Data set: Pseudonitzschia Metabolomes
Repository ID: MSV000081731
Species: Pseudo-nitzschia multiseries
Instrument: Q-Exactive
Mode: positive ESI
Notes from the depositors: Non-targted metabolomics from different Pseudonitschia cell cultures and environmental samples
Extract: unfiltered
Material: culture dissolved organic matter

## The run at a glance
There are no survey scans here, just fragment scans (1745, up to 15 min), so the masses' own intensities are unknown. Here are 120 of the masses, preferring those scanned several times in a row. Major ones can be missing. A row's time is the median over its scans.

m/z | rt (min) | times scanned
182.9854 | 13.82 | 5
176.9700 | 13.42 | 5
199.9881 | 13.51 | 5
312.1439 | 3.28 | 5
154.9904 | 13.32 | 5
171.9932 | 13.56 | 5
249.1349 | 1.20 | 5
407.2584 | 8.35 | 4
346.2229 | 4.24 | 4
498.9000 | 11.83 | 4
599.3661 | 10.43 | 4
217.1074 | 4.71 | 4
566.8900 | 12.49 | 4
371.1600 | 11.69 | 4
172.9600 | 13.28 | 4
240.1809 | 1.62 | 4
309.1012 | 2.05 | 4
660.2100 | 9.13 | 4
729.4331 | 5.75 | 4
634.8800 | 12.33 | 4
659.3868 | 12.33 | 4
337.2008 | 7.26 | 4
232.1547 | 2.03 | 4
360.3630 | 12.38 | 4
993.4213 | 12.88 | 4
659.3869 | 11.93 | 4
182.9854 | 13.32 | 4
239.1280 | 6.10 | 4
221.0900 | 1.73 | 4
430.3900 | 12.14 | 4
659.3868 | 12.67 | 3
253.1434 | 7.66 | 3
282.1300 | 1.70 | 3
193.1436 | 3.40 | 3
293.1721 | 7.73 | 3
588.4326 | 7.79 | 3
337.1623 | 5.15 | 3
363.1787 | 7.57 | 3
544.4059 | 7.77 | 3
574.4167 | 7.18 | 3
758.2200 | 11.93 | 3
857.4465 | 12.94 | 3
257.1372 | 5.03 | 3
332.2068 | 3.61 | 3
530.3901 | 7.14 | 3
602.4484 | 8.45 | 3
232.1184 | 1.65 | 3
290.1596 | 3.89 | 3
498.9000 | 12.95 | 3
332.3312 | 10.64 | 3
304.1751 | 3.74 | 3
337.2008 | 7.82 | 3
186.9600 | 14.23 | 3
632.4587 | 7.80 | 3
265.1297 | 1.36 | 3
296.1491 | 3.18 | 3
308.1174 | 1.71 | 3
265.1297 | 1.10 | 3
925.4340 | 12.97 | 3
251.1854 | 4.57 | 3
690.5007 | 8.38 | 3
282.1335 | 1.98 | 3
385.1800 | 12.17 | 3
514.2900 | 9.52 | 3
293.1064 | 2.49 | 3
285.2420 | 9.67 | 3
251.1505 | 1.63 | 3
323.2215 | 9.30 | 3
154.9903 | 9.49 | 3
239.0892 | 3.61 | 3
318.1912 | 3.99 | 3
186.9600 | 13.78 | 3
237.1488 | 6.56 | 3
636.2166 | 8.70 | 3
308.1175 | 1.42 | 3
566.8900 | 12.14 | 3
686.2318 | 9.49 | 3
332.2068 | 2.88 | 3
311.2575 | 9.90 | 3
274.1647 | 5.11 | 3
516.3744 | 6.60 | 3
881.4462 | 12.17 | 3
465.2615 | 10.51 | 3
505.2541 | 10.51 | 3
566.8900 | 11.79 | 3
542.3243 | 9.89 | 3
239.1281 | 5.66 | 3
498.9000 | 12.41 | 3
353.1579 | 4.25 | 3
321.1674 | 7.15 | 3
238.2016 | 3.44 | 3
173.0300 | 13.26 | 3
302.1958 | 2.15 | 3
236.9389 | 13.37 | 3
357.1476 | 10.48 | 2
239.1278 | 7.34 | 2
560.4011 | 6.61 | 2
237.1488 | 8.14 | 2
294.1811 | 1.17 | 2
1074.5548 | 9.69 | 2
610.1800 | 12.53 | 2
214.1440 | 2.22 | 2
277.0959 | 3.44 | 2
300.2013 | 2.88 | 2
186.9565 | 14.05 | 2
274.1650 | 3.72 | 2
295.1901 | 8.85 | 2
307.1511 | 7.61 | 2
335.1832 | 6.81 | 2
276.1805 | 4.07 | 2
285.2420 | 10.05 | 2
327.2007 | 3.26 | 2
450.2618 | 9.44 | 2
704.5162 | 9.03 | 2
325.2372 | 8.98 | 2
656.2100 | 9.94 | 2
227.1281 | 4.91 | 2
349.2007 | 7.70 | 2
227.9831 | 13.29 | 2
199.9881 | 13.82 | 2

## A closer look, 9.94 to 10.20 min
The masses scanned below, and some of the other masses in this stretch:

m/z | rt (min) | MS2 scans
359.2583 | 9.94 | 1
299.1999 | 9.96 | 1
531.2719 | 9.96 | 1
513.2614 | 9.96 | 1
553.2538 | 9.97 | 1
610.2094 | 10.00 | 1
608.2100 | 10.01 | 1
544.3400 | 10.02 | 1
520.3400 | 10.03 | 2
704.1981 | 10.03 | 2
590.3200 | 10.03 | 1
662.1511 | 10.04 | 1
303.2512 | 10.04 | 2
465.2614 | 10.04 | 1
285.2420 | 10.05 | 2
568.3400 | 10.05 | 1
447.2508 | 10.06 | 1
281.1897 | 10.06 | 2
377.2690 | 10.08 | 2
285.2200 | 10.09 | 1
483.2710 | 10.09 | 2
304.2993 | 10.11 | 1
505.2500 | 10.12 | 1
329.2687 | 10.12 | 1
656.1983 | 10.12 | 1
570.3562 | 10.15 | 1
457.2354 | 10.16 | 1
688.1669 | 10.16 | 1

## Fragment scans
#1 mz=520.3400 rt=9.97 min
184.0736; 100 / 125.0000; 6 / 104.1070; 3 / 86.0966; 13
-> Probably LPC 18:2, C26H50NO7P, as [M+H]+.
Annotated peaks:
  86.0966 C5H12N+
  125.0000 C2H6O4P+
  184.0736 C5H15NO4P+

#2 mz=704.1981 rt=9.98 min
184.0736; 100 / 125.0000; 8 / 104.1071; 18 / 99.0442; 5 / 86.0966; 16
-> Precursor ion composition C17H43N3O24P+; no structure assigned.
Annotated peaks:
  86.0966 C5H12N+
  99.0442 C5H7O2+
  104.1071 C5H14NO+
  125.0000 C2H6O4P+
  184.0736 C5H15NO4P+

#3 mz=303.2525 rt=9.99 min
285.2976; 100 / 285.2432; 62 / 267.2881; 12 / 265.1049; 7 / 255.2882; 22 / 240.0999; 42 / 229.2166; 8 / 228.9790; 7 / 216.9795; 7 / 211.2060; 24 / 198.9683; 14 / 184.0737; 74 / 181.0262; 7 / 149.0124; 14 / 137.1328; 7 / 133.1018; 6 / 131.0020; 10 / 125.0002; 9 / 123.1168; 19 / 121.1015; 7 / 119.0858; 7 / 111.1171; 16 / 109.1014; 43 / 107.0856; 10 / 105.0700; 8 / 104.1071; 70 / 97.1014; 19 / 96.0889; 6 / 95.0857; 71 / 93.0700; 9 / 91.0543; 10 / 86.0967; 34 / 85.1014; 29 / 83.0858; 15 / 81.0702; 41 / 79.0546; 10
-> Precursor loses H2O to 285.2432. By mass alone: 111.1171 C8H15+, 97.1014 C7H13+, 95.0857 C7H11+, 93.0700 C7H9+, 91.0543 C7H7+, 86.0967 C5H12N+, 85.1014 C6H13+, 83.0858 C6H11+, 81.0702 C6H9+, 79.0546 C6H7+. No formula scored well. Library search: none.

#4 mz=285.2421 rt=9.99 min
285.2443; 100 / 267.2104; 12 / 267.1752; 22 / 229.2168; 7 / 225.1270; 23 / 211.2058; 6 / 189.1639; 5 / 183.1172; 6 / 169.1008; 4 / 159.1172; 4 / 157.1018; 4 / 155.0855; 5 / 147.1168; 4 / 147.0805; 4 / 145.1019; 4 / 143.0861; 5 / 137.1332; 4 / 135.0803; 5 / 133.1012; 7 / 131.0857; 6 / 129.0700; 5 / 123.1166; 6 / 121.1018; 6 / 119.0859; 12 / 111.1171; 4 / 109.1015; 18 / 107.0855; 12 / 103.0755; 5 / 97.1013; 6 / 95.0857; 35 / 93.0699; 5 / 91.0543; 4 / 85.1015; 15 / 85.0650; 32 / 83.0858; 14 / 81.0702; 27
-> Composition C17H33O3+; not identified further.
Annotated peaks:
  81.0702 C6H9+
  83.0858 C6H11+
  85.0650 C5H9O+
  85.1015 C6H13+
  91.0543 C7H7+
  93.0699 C7H9+
  95.0857 C7H11+ (C10H22O3 lost)
  97.1013 C7H13+ (C10H20O3 lost)
  103.0755 C5H11O2+ (C12H22O lost)
  107.0855 C8H11+
  109.1015 C8H13+ (C9H20O3 lost)
  111.1171 C8H15+ (C9H18O3 lost)
  119.0859 C9H11+
  121.1018 C9H13+
  123.1166 C9H15+ (C8H18O3 lost)
  131.0857 C10H11+
  133.1012 C10H13+
  135.0803 C9H11O+
  137.1332 C10H17+ (C7H16O3 lost)
  145.1019 C11H13+
  147.1168 C11H15+
  189.1639 C14H21+
  211.2058 C14H27O+ (C3H6O2 lost)
  229.2168 C14H29O2+ (C3H4O lost)
  285.2443 precursor

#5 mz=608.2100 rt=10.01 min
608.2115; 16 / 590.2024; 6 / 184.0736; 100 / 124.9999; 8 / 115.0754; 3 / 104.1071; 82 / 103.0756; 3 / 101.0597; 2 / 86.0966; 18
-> Tentative formulas, best first: C25H39NO14P+, score 0.68; C30H35NNaO11+, score 0.31. If C25H39NO14P+: fragment formulas: 590.2024 C25H37NO13P+, 184.0736 C5H15NO4P+, 124.9999 C2H6O4P+, 104.1071 C5H14NO+, 86.0966 C5H12N+. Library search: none.

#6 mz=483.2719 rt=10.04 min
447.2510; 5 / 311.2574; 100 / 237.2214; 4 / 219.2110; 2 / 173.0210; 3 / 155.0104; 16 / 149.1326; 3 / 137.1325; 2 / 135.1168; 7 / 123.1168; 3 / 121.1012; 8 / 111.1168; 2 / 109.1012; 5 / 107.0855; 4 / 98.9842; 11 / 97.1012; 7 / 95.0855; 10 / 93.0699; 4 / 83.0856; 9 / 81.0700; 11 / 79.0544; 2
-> C22H44O9P+; most likely C22H43O9P as [M+H]+. No structure assigned. Likely class: Glycerophospholipids.
Annotated peaks:
  81.0700 C6H9+
  83.0856 C6H11+
  93.0699 C7H9+
  95.0855 C7H11+
  97.1012 C7H13+
  98.9842 H4O4P+
  109.1012 C8H13+
  121.1012 C9H13+
  135.1168 C10H15+
  155.0104 C3H8O5P+
  237.2214 C16H29O+
  311.2574 C19H35O3+ (C3H9O6P lost)
  447.2510 C22H40O7P+ (2 H2O lost)

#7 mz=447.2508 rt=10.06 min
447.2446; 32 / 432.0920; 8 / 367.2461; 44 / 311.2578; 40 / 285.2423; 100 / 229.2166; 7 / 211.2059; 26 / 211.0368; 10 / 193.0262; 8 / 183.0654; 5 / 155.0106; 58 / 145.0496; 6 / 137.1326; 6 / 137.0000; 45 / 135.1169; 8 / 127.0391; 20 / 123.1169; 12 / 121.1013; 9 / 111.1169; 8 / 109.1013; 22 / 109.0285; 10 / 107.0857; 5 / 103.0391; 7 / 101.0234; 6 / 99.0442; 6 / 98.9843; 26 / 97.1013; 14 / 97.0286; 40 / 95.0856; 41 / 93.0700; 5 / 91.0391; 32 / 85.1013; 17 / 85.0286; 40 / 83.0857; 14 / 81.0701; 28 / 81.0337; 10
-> Elutes with scan 6, and together they fit one molecule, C22H43O9P, as [M+H]+ there and [M+H-2H2O]+ here. So this ion is probably C22H40O7P+.
Annotated peaks:
  81.0337 C5H5O+
  81.0701 C6H9+
  83.0857 C6H11+
  85.0286 C4H5O2+
  85.1013 C6H13+
  91.0391 C3H7O3+
  93.0700 C7H9+
  95.0856 C7H11+
  97.0286 C5H5O2+
  97.1013 C7H13+
  98.9843 H4O4P+
  99.0442 C5H7O2+
  101.0234 C4H5O3+
  103.0391 C4H7O3+
  107.0857 C8H11+
  109.0285 C6H5O2+
  109.1013 C8H13+
  111.1169 C8H15+
  121.1013 C9H13+
  123.1169 C9H15+
  127.0391 C6H7O3+
  135.1169 C10H15+
  137.0000 C3H6O4P+
  137.1326 C10H17+
  145.0496 C6H9O4+
  155.0106 C3H8O5P+
  183.0654 C9H11O4+
  193.0262 C6H10O5P+
  211.0368 C6H12O6P+
  211.2059 C14H27O+
  229.2166 C14H29O2+
  285.2423 C17H33O3+ (C5H7O4P lost)
  311.2578 C19H35O3+ (C3H5O4P lost)

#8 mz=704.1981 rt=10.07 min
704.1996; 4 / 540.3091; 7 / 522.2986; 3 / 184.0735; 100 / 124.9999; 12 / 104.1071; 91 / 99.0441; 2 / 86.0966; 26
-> By mass alone: 104.1071 C5H14NO+, 86.0966 C5H12N+. No formula scored well. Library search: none.

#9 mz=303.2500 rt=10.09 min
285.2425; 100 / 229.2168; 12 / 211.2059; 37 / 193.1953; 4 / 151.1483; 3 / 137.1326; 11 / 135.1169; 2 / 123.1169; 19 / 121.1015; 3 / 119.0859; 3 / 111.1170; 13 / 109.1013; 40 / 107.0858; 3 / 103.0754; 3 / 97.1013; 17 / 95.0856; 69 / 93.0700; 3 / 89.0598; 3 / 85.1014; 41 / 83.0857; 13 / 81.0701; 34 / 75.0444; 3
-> By mass alone: 97.1013 C7H13+, 95.0856 C7H11+, 85.1014 C6H13+, 83.0857 C6H11+, 81.0701 C6H9+. No formula scored well. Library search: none.

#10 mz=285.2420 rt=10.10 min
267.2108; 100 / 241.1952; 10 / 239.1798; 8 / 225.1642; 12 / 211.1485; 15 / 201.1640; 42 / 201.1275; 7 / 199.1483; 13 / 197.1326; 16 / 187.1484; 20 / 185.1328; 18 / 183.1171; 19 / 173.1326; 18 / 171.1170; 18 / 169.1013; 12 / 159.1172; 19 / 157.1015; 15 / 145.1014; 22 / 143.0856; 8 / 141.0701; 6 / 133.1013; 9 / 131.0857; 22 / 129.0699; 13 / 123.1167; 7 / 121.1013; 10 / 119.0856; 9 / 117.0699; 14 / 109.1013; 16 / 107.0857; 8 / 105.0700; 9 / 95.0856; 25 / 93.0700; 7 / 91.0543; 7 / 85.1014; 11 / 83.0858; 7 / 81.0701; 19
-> Composition C17H33O3+; not identified further. A better scan would help confirm this.

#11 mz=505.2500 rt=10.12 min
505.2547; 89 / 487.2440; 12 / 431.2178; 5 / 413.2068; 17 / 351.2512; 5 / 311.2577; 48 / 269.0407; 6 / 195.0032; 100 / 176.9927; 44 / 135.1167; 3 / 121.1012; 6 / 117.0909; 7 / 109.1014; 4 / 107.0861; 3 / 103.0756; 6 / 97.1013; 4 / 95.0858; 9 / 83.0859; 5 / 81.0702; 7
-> By mass alone: 121.1012 C9H13+, 103.0756 C5H11O2+, 95.0858 C7H11+, 81.0702 C6H9+. No formula scored well. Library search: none.

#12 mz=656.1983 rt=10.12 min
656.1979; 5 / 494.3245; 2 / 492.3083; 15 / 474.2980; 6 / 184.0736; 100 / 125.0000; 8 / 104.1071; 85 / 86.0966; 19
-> By mass alone: 104.1071 C5H14NO+, 86.0966 C5H12N+. No formula scored well. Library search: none.

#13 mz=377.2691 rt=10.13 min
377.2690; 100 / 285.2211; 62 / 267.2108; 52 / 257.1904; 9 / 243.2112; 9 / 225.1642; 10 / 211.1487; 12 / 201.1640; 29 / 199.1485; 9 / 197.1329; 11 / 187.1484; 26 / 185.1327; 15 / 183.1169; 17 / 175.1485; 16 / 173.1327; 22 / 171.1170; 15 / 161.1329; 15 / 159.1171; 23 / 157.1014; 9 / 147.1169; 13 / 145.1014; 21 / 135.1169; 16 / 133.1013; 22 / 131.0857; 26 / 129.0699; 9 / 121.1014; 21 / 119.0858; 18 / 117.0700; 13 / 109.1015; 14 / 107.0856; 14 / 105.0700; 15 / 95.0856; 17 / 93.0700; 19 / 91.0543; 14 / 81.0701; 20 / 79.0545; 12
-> Composition C23H37O4+; not identified further.
Annotated peaks:
  79.0545 C6H7+
  81.0701 C6H9+
  91.0543 C7H7+
  93.0700 C7H9+
  95.0856 C7H11+
  105.0700 C8H9+
  107.0856 C8H11+
  109.1015 C8H13+
  117.0700 C9H9+
  119.0858 C9H11+
  121.1014 C9H13+
  129.0699 C10H9+
  131.0857 C10H11+
  133.1013 C10H13+
  135.1169 C10H15+
  145.1014 C11H13+
  147.1169 C11H15+
  157.1014 C12H13+
  159.1171 C12H15+
  161.1329 C12H17+
  171.1170 C13H15+
  173.1327 C13H17+
  175.1485 C13H19+
  183.1169 C14H15+
  185.1327 C14H17+ (C9H20O4 lost)
  187.1484 C14H19+ (C9H18O4 lost)
  197.1329 C15H17+
  199.1485 C15H19+ (C8H18O4 lost)
  201.1640 C15H21+ (C8H16O4 lost)
  243.2112 C18H27+ (C5H10O4 lost)
  257.1904 C18H25O+ (C5H12O3 lost)
  267.2108 C20H27+
  285.2211 C20H29O+ (C3H8O3 lost)
  377.2690 precursor

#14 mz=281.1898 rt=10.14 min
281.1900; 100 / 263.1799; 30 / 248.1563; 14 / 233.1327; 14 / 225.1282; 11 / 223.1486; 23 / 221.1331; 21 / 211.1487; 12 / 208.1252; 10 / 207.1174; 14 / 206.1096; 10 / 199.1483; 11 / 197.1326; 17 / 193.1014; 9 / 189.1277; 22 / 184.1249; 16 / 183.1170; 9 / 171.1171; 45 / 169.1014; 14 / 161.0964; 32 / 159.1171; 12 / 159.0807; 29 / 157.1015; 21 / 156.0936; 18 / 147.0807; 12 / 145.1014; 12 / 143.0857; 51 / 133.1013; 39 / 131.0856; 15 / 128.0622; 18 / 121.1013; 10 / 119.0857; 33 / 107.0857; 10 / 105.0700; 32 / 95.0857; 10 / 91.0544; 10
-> Composition C20H25O+; not identified further.
Annotated peaks:
  91.0544 C7H7+ (C13H18O lost)
  95.0857 C7H11+ (C13H14O lost)
  105.0700 C8H9+ (C12H16O lost)
  107.0857 C8H11+ (C12H14O lost)
  119.0857 C9H11+ (C11H14O lost)
  121.1013 C9H13+ (C11H12O lost)
  128.0622 C10H8+•
  131.0856 C10H11+ (C10H14O lost)
  133.1013 C10H13+ (C10H12O lost)
  143.0857 C11H11+ (C9H14O lost)
  145.1014 C11H13+ (C9H12O lost)
  147.0807 C10H11O+ (C10H14 lost)
  156.0936 C12H12+•
  157.1015 C12H13+ (C8H12O lost)
  159.0807 C11H11O+ (C9H14 lost)
  159.1171 C12H15+ (C8H10O lost)
  161.0964 C11H13O+ (C9H12 lost)
  169.1014 C13H13+ (C7H12O lost)
  171.1171 C13H15+ (C7H10O lost)
  183.1170 C14H15+ (C6H10O lost)
  184.1249 C14H16+•
  189.1277 C13H17O+ (C7H8 lost)
  193.1014 C15H13+ (C5H12O lost)
  197.1326 C15H17+ (C5H8O lost)
  199.1483 C15H19+ (C5H6O lost)
  206.1096 C16H14+•
  207.1174 C16H15+ (C4H10O lost)
  208.1252 C16H16+•
  211.1487 C16H19+ (C4H6O lost)
  221.1331 C17H17+ (C3H8O lost)
  223.1486 C17H19+ (C3H6O lost)
  225.1282 C16H17O+ (C4H8 lost)
  233.1327 C18H17+
  248.1563 C19H20+•
  263.1799 C20H23+ (H2O lost)
  281.1900 precursor

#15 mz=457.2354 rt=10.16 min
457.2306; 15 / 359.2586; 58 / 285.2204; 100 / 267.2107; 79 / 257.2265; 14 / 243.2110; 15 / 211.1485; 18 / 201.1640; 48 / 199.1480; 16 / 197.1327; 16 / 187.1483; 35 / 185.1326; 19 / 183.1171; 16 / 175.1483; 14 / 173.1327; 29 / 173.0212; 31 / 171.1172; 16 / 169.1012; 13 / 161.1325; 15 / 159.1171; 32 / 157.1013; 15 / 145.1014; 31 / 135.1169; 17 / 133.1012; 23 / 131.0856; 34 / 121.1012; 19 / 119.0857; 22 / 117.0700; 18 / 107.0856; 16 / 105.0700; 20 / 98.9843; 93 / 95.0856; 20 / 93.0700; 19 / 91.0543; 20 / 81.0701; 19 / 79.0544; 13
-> A weak lead: LPA 20:5, C23H37O7P, [M+H]+.
Annotated peaks:
  79.0544 C6H7+
  81.0701 C6H9+
  91.0543 C7H7+
  93.0700 C7H9+
  95.0856 C7H11+
  98.9843 H4O4P+
  105.0700 C8H9+
  107.0856 C8H11+
  117.0700 C9H9+
  119.0857 C9H11+
  121.1012 C9H13+
  131.0856 C10H11+
  133.1012 C10H13+
  135.1169 C10H15+
  145.1014 C11H13+
  157.1013 C12H13+
  159.1171 C12H15+
  161.1325 C12H17+
  169.1012 C13H13+
  171.1172 C13H15+
  173.0212 C3H10O6P+
  173.1327 C13H17+
  175.1483 C13H19+
  183.1171 C14H15+
  185.1326 C14H17+
  187.1483 C14H19+
  197.1327 C15H17+
  199.1480 C15H19+
  201.1640 C15H21+
  211.1485 C16H19+
  243.2110 C18H27+
  257.2265 C19H29+
  267.2107 C20H27+
  285.2204 C20H29O+ (C3H9O6P lost)
  359.2586 C23H35O3+ (H3PO4 lost)
  457.2306 precursor

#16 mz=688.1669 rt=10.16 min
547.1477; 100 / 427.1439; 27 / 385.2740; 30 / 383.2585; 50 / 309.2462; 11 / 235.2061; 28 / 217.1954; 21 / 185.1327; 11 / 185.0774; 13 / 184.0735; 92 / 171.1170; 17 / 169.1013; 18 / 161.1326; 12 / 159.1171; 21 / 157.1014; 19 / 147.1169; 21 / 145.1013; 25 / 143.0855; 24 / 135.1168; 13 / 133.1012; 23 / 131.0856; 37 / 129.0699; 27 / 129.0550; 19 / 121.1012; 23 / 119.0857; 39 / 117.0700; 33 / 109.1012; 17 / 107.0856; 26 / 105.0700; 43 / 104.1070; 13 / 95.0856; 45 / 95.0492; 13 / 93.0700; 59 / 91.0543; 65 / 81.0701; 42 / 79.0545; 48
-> Precursor loses C2H8NO4P to 547.1477. By mass alone: 171.1170 C13H15+, 169.1013 C13H13+, 161.1326 C12H17+, 159.1171 C12H15+, 157.1014 C12H13+, 147.1169 C11H15+, 145.1013 C11H13+, 143.0855 C11H11+, 135.1168 C10H15+, 133.1012 C10H13+, 131.0856 C10H11+, 129.0699 C10H9+, 129.0550 C6H9O3+, 121.1012 C9H13+, 119.0857 C9H11+, 117.0700 C9H9+, 109.1012 C8H13+, 107.0856 C8H11+, 105.0700 C8H9+, 104.1070 C5H14NO+, 95.0856 C7H11+, 95.0492 C6H7O+, 93.0700 C7H9+, 91.0543 C7H7+, 81.0701 C6H9+, 79.0545 C6H7+. Tentative formulas, best first: C35H30NO14+, score 0.41. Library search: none.

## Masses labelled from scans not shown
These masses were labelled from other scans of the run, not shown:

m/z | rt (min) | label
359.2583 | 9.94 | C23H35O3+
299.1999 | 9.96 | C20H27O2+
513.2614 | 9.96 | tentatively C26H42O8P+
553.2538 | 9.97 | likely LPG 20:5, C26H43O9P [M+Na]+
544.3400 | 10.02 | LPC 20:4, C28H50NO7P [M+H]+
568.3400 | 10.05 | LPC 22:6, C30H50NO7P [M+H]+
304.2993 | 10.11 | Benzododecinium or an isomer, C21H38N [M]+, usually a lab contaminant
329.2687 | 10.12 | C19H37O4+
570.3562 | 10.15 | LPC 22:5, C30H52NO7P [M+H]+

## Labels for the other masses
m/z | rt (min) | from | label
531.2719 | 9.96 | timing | probably [M+H]+ of the molecule that gives 553.2538 (likely LPG 20:5)
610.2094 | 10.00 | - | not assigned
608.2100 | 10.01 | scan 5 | not assigned
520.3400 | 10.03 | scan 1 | likely LPC 18:2, C26H50NO7P [M+H]+
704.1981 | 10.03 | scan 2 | C17H43N3O24P+
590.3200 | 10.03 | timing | probably [M+Na]+ of the molecule that gives 568.3400 (LPC 22:6)
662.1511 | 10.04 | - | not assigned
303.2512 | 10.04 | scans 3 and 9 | not assigned
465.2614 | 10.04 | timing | probably [M+H-H2O]+ of the molecule that gives 483.2710 (C22H43O9P)
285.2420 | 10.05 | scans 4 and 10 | C17H33O3+
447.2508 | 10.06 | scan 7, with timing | probably [M+H-2H2O]+ of the molecule that gives 483.2710 (C22H43O9P)
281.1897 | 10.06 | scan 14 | C20H25O+
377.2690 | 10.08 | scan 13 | C23H37O4+
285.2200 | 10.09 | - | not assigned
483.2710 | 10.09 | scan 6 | probably C22H43O9P [M+H]+
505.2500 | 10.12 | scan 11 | not assigned
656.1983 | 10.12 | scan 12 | not assigned
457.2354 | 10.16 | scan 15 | tentatively LPA 20:5, C23H37O7P [M+H]+
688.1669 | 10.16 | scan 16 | not assigned

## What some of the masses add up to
- At 9.97 min, 2 masses probably come from one molecule, likely LPG 20:5 (C26H43O9P): 553.2538 [M+Na]+ and 531.2719 [M+H]+.
- At 10.05 min, 2 masses probably come from one molecule, LPC 22:6 (C30H50NO7P): 568.3400 [M+H]+ and 590.3200 [M+Na]+.
- At 10.09 min, 3 masses probably come from one molecule, C22H43O9P: 483.2710 [M+H]+, 465.2614 [M+H-H2O]+ and 447.2508 [M+H-2H2O]+.